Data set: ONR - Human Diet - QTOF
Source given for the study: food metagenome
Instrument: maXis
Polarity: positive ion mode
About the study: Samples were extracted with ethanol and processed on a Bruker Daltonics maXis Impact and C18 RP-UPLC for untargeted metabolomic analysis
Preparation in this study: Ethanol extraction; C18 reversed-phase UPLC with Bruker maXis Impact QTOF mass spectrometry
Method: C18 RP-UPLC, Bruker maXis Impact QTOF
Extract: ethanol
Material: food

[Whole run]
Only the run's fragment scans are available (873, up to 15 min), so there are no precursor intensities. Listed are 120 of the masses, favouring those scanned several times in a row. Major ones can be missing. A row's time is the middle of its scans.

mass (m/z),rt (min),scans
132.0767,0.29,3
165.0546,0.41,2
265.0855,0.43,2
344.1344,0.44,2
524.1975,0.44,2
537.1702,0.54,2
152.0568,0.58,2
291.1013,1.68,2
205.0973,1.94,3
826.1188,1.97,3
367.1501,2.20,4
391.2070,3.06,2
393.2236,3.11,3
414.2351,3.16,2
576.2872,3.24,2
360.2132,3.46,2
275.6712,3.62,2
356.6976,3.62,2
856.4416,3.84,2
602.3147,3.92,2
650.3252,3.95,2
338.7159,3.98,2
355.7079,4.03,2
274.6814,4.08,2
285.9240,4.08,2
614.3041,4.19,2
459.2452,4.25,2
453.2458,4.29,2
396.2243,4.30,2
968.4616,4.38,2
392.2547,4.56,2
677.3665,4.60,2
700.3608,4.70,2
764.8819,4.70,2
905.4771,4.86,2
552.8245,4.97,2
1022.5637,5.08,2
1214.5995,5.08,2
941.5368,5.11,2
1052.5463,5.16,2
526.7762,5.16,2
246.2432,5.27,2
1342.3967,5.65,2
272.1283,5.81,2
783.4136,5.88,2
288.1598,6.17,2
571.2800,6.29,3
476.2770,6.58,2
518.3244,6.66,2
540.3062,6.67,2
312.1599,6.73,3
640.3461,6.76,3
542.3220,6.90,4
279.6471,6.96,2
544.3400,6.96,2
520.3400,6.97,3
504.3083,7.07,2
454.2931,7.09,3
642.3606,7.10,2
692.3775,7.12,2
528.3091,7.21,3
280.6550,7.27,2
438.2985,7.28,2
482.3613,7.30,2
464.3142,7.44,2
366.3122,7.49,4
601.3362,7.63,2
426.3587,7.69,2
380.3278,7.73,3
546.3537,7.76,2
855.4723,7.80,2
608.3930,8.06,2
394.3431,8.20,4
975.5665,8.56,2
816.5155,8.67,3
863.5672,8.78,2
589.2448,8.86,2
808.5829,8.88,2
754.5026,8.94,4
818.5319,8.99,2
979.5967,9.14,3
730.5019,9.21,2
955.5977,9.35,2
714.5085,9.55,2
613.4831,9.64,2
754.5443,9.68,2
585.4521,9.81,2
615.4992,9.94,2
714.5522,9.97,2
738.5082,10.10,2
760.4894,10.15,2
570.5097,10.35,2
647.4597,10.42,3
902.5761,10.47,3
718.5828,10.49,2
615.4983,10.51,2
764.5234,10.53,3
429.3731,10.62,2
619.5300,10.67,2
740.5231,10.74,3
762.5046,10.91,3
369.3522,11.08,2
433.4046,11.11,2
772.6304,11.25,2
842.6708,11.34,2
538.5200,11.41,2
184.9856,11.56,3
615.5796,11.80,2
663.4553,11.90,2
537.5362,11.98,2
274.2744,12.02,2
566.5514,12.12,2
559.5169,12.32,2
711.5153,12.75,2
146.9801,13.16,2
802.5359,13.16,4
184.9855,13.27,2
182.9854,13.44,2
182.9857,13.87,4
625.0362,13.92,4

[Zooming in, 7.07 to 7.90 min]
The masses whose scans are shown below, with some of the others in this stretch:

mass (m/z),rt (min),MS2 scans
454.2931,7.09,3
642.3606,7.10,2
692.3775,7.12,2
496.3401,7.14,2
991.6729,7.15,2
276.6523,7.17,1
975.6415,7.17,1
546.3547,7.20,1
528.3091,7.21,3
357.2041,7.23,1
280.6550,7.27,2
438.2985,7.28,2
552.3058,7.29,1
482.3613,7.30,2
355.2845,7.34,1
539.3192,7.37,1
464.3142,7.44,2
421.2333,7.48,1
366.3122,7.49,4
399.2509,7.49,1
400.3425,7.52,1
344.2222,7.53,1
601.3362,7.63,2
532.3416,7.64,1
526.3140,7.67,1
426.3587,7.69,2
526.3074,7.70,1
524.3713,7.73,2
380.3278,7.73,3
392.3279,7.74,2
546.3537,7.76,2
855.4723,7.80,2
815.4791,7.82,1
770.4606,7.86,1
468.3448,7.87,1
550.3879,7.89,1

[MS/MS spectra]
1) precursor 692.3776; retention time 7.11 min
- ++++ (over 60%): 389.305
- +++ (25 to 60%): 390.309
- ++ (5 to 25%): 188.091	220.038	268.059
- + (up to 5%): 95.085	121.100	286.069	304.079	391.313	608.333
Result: C33H59NO12P+; most likely C33H58NO12P as [M+H]+. No structure assigned. Estimated probability 0.78. Likely class: Glycerophospholipids.
Annotated peaks:
  188.091 C8H14NO4+
  220.038 C7H11NO5P+
  268.059 C8H15NO7P+
  389.305 C25H41O3+
Ranked candidates for C33H58NO12P [M+H]+:
  CCCCCC=CCC=CCC=CCC=CCCCCCC(=O)OC(CO)COP(=O)(O)OCCNCC1(O)OCC(O)C(O)C1O (in silico), p=0.11
  CCCCCC=CCC=CCC=CCC=CCCCCCC(=O)OCC(O)COP(=O)(O)OCCNCC1(O)OCC(O)C(O)C1O (in silico), p=0.03
  not listed, p=0.86

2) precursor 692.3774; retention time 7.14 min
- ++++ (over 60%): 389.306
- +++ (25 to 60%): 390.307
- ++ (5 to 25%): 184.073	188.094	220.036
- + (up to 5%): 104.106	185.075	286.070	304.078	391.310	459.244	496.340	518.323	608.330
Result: C33H59NO12P+; most likely C33H58NO12P as [M+H]+. No structure assigned. Estimated probability 0.76. Likely class: Glycerophospholipids.
Annotated peaks:
  104.106 C5H14NO+
  184.073 C5H15NO4P+
  220.036 C11H8O5+•
  389.306 C25H41O3+
Ranked candidates for C33H58NO12P [M+H]+:
  CCCCCC=CCC=CCC=CCC=CCCCCCC(=O)OC(CO)COP(=O)(O)OCCNCC1(O)OCC(O)C(O)C1O (in silico), p=0.11
  CCCCCC=CCC=CCC=CCC=CCCCCCC(=O)OCC(O)COP(=O)(O)OCCNCC1(O)OCC(O)C(O)C1O (in silico), p=0.03
  not listed, p=0.86

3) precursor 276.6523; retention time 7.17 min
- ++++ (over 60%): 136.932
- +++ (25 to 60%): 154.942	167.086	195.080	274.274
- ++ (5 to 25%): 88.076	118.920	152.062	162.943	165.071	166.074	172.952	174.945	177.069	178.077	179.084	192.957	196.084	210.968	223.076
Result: Reads as inorganic or metal-containing ion. A better scan would help confirm this. Estimated probability 0.78.

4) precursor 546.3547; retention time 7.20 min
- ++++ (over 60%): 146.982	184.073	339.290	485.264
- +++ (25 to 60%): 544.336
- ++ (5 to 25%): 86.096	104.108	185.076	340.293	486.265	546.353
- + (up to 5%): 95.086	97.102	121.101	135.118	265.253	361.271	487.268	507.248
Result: The ion is C28H53NO7P+.

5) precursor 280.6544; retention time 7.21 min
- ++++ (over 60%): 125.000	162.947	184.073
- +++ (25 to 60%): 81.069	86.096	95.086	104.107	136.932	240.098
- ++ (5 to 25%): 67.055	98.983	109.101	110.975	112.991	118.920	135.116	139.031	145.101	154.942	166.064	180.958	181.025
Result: Reads as inorganic or metal-containing ion. A better scan would help confirm this. Estimated probability 0.68.

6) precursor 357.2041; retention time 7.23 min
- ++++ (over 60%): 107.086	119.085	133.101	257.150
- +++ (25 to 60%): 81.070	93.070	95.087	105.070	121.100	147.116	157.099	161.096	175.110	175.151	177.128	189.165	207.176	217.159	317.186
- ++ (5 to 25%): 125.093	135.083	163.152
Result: C20H30NaO4+; most likely C20H30O4 as [M+Na]+. No structure assigned. Estimated probability 0.87.
Annotated peaks:
  81.070 C6H9+
  93.070 C7H9+
  105.070 C8H9+
  107.086 C8H11+
  119.085 C9H11+
  121.100 C9H13+
  125.093 C6H14NaO+
  133.101 C10H13+
  161.096 C11H13O+
  175.110 C10H16NaO+
  177.128 C12H17O+
  189.165 C14H21+
  217.159 C15H21O+
Ranked candidates for C20H30O4 [M+Na]+:
  Crispanone, CC=C(C)C(=O)OC1C=C(C)CCC2(O)C(C(C)C)CC(=O)C12C, p=0.17
  Lapidine, CC=C(C)C(=O)OC1CC(C)=CC(=O)C2(C)CCC(O)(C(C)C)C12, p=0.09
  not listed, p=0.74

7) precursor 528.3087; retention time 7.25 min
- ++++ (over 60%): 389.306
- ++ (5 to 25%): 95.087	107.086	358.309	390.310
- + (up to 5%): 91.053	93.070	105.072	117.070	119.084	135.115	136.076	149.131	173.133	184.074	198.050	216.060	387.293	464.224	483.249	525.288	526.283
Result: Ion formula probably C27H47NO7P+. Estimated probability 0.86. Likely class: Glycerophospholipids. A better scan would help confirm this.
Annotated peaks:
  93.070 C7H9+
  95.087 C7H11+
  107.086 C8H11+
  358.309 C24H40NO+
  389.306 C25H41O3+

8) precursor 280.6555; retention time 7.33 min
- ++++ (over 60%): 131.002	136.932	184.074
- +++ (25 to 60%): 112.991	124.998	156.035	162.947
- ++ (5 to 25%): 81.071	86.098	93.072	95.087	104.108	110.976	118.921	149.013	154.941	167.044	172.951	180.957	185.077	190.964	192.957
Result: Reads as inorganic or metal-containing ion. A better scan would help confirm this. Estimated probability 0.78.

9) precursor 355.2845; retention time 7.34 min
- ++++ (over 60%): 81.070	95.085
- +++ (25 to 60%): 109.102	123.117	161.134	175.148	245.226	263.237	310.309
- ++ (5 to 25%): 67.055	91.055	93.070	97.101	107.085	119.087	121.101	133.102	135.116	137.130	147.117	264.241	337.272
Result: C21H39O4+; most likely C21H38O4 as [M+H]+. No structure assigned. Estimated probability 0.95.
Annotated peaks:
  67.055 C5H7+
  81.070 C6H9+
  91.055 C7H7+
  93.070 C7H9+
  95.085 C7H11+
  97.101 C7H13+
  107.085 C8H11+
  109.102 C8H13+
  121.101 C9H13+
  123.117 C9H15+
  133.102 C10H13+
  147.117 C11H15+
  175.148 C13H19+
  245.226 C18H29+
  263.237 C18H31O+ (C3H8O3 lost)

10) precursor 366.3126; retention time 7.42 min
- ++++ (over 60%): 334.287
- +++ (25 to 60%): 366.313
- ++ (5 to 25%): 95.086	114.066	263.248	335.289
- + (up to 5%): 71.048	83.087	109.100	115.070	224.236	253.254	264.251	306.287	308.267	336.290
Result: C21H40N3O2+; most likely C21H39N3O2 as [M+H]+. No structure assigned.

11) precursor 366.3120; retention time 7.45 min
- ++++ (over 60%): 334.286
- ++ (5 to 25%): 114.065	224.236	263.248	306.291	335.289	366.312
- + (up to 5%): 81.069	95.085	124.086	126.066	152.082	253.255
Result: Ion formula probably C21H40N3O2+. Estimated probability 0.77.
Annotated peaks:
  114.065 C4H8N3O+
  263.248 C17H31N2+
  306.291 C19H36N3+ (C2H4O2 lost)
  334.286 C20H36N3O+ (CH4O lost)
  366.312 C21H40N3O2+ precursor

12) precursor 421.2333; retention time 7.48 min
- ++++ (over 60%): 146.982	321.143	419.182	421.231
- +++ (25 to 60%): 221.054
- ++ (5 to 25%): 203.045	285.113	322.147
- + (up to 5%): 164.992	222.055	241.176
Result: The ion is C18H39NaO7P+. Estimated probability 0.98. Likely class: Organic phosphoric acids and derivatives. A better scan would help confirm this.
Annotated peaks:
  146.982 C2H5NaO4P+
  164.992 C2H7NaO5P+
  203.045 C6H13NaO4P+
  321.143 C12H27NaO6P+
  421.231 C18H39NaO7P+ precursor

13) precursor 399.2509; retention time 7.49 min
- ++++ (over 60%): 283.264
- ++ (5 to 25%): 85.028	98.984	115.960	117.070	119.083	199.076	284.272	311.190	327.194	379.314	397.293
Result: Ion formula probably C18H40O7P+. Much of the strong signal is not assigned to this ion.

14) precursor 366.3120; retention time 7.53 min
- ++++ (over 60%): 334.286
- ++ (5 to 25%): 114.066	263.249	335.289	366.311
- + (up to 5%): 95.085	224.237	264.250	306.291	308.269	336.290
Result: C21H40N3O2+; most likely C21H39N3O2 as [M+H]+. No structure assigned. Estimated probability 0.70.
Annotated peaks:
  114.066 C4H8N3O+
  263.249 C17H31N2+
  334.286 C20H36N3O+ (CH4O lost)
  366.311 C21H40N3O2+ precursor

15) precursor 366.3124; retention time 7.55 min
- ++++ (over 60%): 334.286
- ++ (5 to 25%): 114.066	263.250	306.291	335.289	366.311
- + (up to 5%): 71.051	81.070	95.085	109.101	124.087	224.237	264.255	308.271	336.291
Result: C21H40N3O2+; most likely C21H39N3O2 as [M+H]+. No structure assigned. Estimated probability 0.70.
Annotated peaks:
  114.066 C4H8N3O+
  306.291 C19H36N3+ (C2H4O2 lost)
  334.286 C20H36N3O+ (CH4O lost)
  366.311 C21H40N3O2+ precursor

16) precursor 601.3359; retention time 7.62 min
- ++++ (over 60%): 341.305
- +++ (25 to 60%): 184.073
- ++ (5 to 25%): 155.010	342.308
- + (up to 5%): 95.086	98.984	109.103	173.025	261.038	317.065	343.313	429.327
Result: Probably LPI 18:0, C27H53O12P, as [M+H]+. Estimated probability 0.76.
Annotated peaks:
  155.010 C3H8O5P+
  341.305 C21H41O3+

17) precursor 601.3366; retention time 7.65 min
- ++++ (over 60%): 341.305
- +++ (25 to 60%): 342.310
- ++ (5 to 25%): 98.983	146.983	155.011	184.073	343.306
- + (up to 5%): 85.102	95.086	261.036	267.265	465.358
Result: Probably LPI 18:0, C27H53O12P, as [M+H]+. Estimated probability 0.77.
Annotated peaks:
  85.102 C6H13+
  95.086 C7H11+
  98.983 H4O4P+
  146.983 C4H4O4P+
  155.011 C3H8O5P+
  341.305 C21H41O3+

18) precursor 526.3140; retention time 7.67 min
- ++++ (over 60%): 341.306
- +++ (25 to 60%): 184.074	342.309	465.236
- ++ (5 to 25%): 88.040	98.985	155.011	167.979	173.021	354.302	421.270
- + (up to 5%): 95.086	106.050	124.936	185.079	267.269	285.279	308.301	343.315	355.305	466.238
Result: Tentatively the lipid LPS 18:0 (C24H48NO9P, [M+H]+). Estimated probability 0.56.
Annotated peaks:
  88.040 C3H6NO2+
  98.985 H4O4P+
  155.011 C3H8O5P+
  173.021 C3H10O6P+
  184.074 C5H15NO4P+
  267.269 C18H35O+
  341.306 C21H41O3+
  354.302 C21H40NO3+

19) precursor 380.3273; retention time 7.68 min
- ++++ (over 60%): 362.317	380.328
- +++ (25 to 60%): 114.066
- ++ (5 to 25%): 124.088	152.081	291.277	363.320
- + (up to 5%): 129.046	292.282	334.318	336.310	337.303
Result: The ion is C22H42N3O2+. A better scan would help confirm this. Estimated probability 0.96.
Annotated peaks:
  114.066 C4H8N3O+
  124.088 C6H10N3+
  362.317 C22H40N3O+ (H2O lost)
  380.328 C22H42N3O2+ precursor

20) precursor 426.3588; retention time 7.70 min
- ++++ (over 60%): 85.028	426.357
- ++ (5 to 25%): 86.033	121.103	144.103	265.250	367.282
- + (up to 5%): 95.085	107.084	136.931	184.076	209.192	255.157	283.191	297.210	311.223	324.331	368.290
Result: Ion formula probably C25H48NO4+. Estimated probability 0.86. Likely class: Fatty Acyls. A better scan would help confirm this.
Annotated peaks:
  85.028 C4H5O2+
  95.085 C7H11+
  144.103 C7H14NO2+
  283.191 C16H27O4+
  426.357 C25H48NO4+ precursor

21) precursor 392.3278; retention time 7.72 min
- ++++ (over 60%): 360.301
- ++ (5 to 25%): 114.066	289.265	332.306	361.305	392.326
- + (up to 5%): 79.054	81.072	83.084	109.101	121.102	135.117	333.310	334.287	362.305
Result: Losses from the precursor: CH4O to 360.301. Fragments with one fitting formula: 114.066 C4H8N3O+. Candidate ion formulas, none certain: C23H42N3O2+, score 0.18. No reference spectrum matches.

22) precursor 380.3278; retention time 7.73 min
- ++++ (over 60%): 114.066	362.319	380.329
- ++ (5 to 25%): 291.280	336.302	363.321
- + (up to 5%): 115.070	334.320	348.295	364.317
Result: The ion is C22H42N3O2+. A better scan would help confirm this.

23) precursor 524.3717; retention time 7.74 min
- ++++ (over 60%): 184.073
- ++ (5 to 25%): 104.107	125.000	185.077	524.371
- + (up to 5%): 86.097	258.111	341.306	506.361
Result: Fragments are those of a lysophosphatidylcholine. Mass fits LPC 18:0, C26H54NO7P, as [M+H]+.
Annotated peaks:
  86.097 C5H12N+
  104.107 C5H14NO+
  125.000 C2H6O4P+
  184.073 C5H15NO4P+
  341.306 C21H41O3+
  506.361 C26H53NO6P+ (H2O lost)
  524.371 C26H55NO7P+ precursor

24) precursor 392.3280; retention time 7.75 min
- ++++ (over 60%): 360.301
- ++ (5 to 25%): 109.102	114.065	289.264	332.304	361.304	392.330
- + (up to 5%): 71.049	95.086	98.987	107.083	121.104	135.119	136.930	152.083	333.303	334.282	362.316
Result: Losses from the precursor: CH4O to 360.301. Fragments with one fitting formula: 109.102 C8H13+. Candidate ion formulas, none certain: C23H42N3O2+, score 0.12. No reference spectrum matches.

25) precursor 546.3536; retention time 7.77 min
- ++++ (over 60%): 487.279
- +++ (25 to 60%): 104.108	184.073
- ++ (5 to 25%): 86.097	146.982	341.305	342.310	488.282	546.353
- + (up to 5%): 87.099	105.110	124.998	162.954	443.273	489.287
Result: Appears at about the same time as scan 23, and together they fit one molecule, C26H54NO7P, as [M+H]+ there and [M+Na]+ here. Tentatively the lipid LPC 18:0 (C26H54NO7P, [M+Na]+). Estimated probability 0.54.
Annotated peaks:
  86.097 C5H12N+
  104.108 C5H14NO+
  146.982 C2H5NaO4P+
  341.305 C21H41O3+
  487.279 C23H45NaO7P+ (C3H9N lost)
  546.353 C26H54NNaO7P+ precursor

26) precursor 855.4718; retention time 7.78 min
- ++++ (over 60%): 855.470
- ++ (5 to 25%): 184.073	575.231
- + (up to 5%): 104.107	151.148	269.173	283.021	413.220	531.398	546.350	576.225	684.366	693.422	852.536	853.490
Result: Fragments with one fitting formula: 151.148 C11H19+, 104.107 C5H14NO+. No formula scored well. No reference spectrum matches.

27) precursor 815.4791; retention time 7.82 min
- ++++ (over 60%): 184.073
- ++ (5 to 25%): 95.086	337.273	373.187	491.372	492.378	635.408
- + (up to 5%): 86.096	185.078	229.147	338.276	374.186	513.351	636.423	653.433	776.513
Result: Losses from the precursor: C12H20O10 to 491.372. Fragments with one fitting formula: 95.086 C7H11+. No formula scored well. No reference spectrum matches.

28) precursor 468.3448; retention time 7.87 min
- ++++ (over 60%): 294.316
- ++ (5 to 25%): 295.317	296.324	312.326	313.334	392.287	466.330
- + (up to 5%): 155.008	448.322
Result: Probably LPE O-18:0, C23H50NO6P, as [M+H]+. Estimated probability 0.89.
Annotated peaks:
  294.316 C20H40N+
  312.326 C20H42NO+

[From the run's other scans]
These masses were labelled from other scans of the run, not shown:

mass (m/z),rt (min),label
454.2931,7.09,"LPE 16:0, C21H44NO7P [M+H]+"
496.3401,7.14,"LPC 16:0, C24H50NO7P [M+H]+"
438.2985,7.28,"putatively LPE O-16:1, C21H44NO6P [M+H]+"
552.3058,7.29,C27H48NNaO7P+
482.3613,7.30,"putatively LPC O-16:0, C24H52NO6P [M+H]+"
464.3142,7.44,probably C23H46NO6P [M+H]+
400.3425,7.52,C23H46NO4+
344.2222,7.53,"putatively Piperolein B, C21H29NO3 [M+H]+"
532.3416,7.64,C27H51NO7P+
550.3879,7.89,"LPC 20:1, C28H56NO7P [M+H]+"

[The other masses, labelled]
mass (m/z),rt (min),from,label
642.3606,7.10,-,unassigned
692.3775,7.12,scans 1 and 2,probably C33H58NO12P [M+H]+
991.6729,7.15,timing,probably [2M+H]+ of the molecule that gives 496.3401 (LPC 16:0)
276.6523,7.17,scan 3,probably an inorganic or metal-containing ion
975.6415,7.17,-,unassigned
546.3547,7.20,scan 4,probably C28H53NO7P+
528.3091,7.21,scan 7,tentatively C27H47NO7P+
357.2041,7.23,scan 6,probably C20H30O4 [M+Na]+
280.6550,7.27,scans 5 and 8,probably an inorganic or metal-containing ion
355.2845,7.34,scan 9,probably C21H38O4 [M+H]+
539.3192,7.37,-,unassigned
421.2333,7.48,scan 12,probably C18H39NaO7P+
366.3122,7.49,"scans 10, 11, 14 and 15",probably C21H39N3O2 [M+H]+
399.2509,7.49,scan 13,tentatively C18H40O7P+ (the spectrum may be mixed)
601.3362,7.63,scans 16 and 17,"likely LPI 18:0, C27H53O12P [M+H]+"
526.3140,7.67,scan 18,"tentatively LPS 18:0, C24H48NO9P [M+H]+"
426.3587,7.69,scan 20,tentatively C25H48NO4+
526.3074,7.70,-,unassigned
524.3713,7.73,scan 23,"LPC 18:0, C26H54NO7P [M+H]+"
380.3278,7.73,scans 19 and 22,probably C22H42N3O2+
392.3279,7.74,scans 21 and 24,unassigned
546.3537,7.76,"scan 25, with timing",probably [M+Na]+ of the molecule that gives 524.3713 (LPC 18:0)
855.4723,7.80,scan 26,unassigned
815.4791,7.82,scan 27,unassigned
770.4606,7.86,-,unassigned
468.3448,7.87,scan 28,"likely LPE O-18:0, C23H50NO6P [M+H]+"

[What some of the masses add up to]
- At 7.14 min, 2 masses probably come from one molecule, LPC 16:0 (C24H50NO7P): 496.3401 [M+H]+ and 991.6729 [2M+H]+.
- At 7.73 min, 2 masses probably come from one molecule, LPC 18:0 (C26H54NO7P): 524.3713 [M+H]+ and 546.3537 [M+Na]+.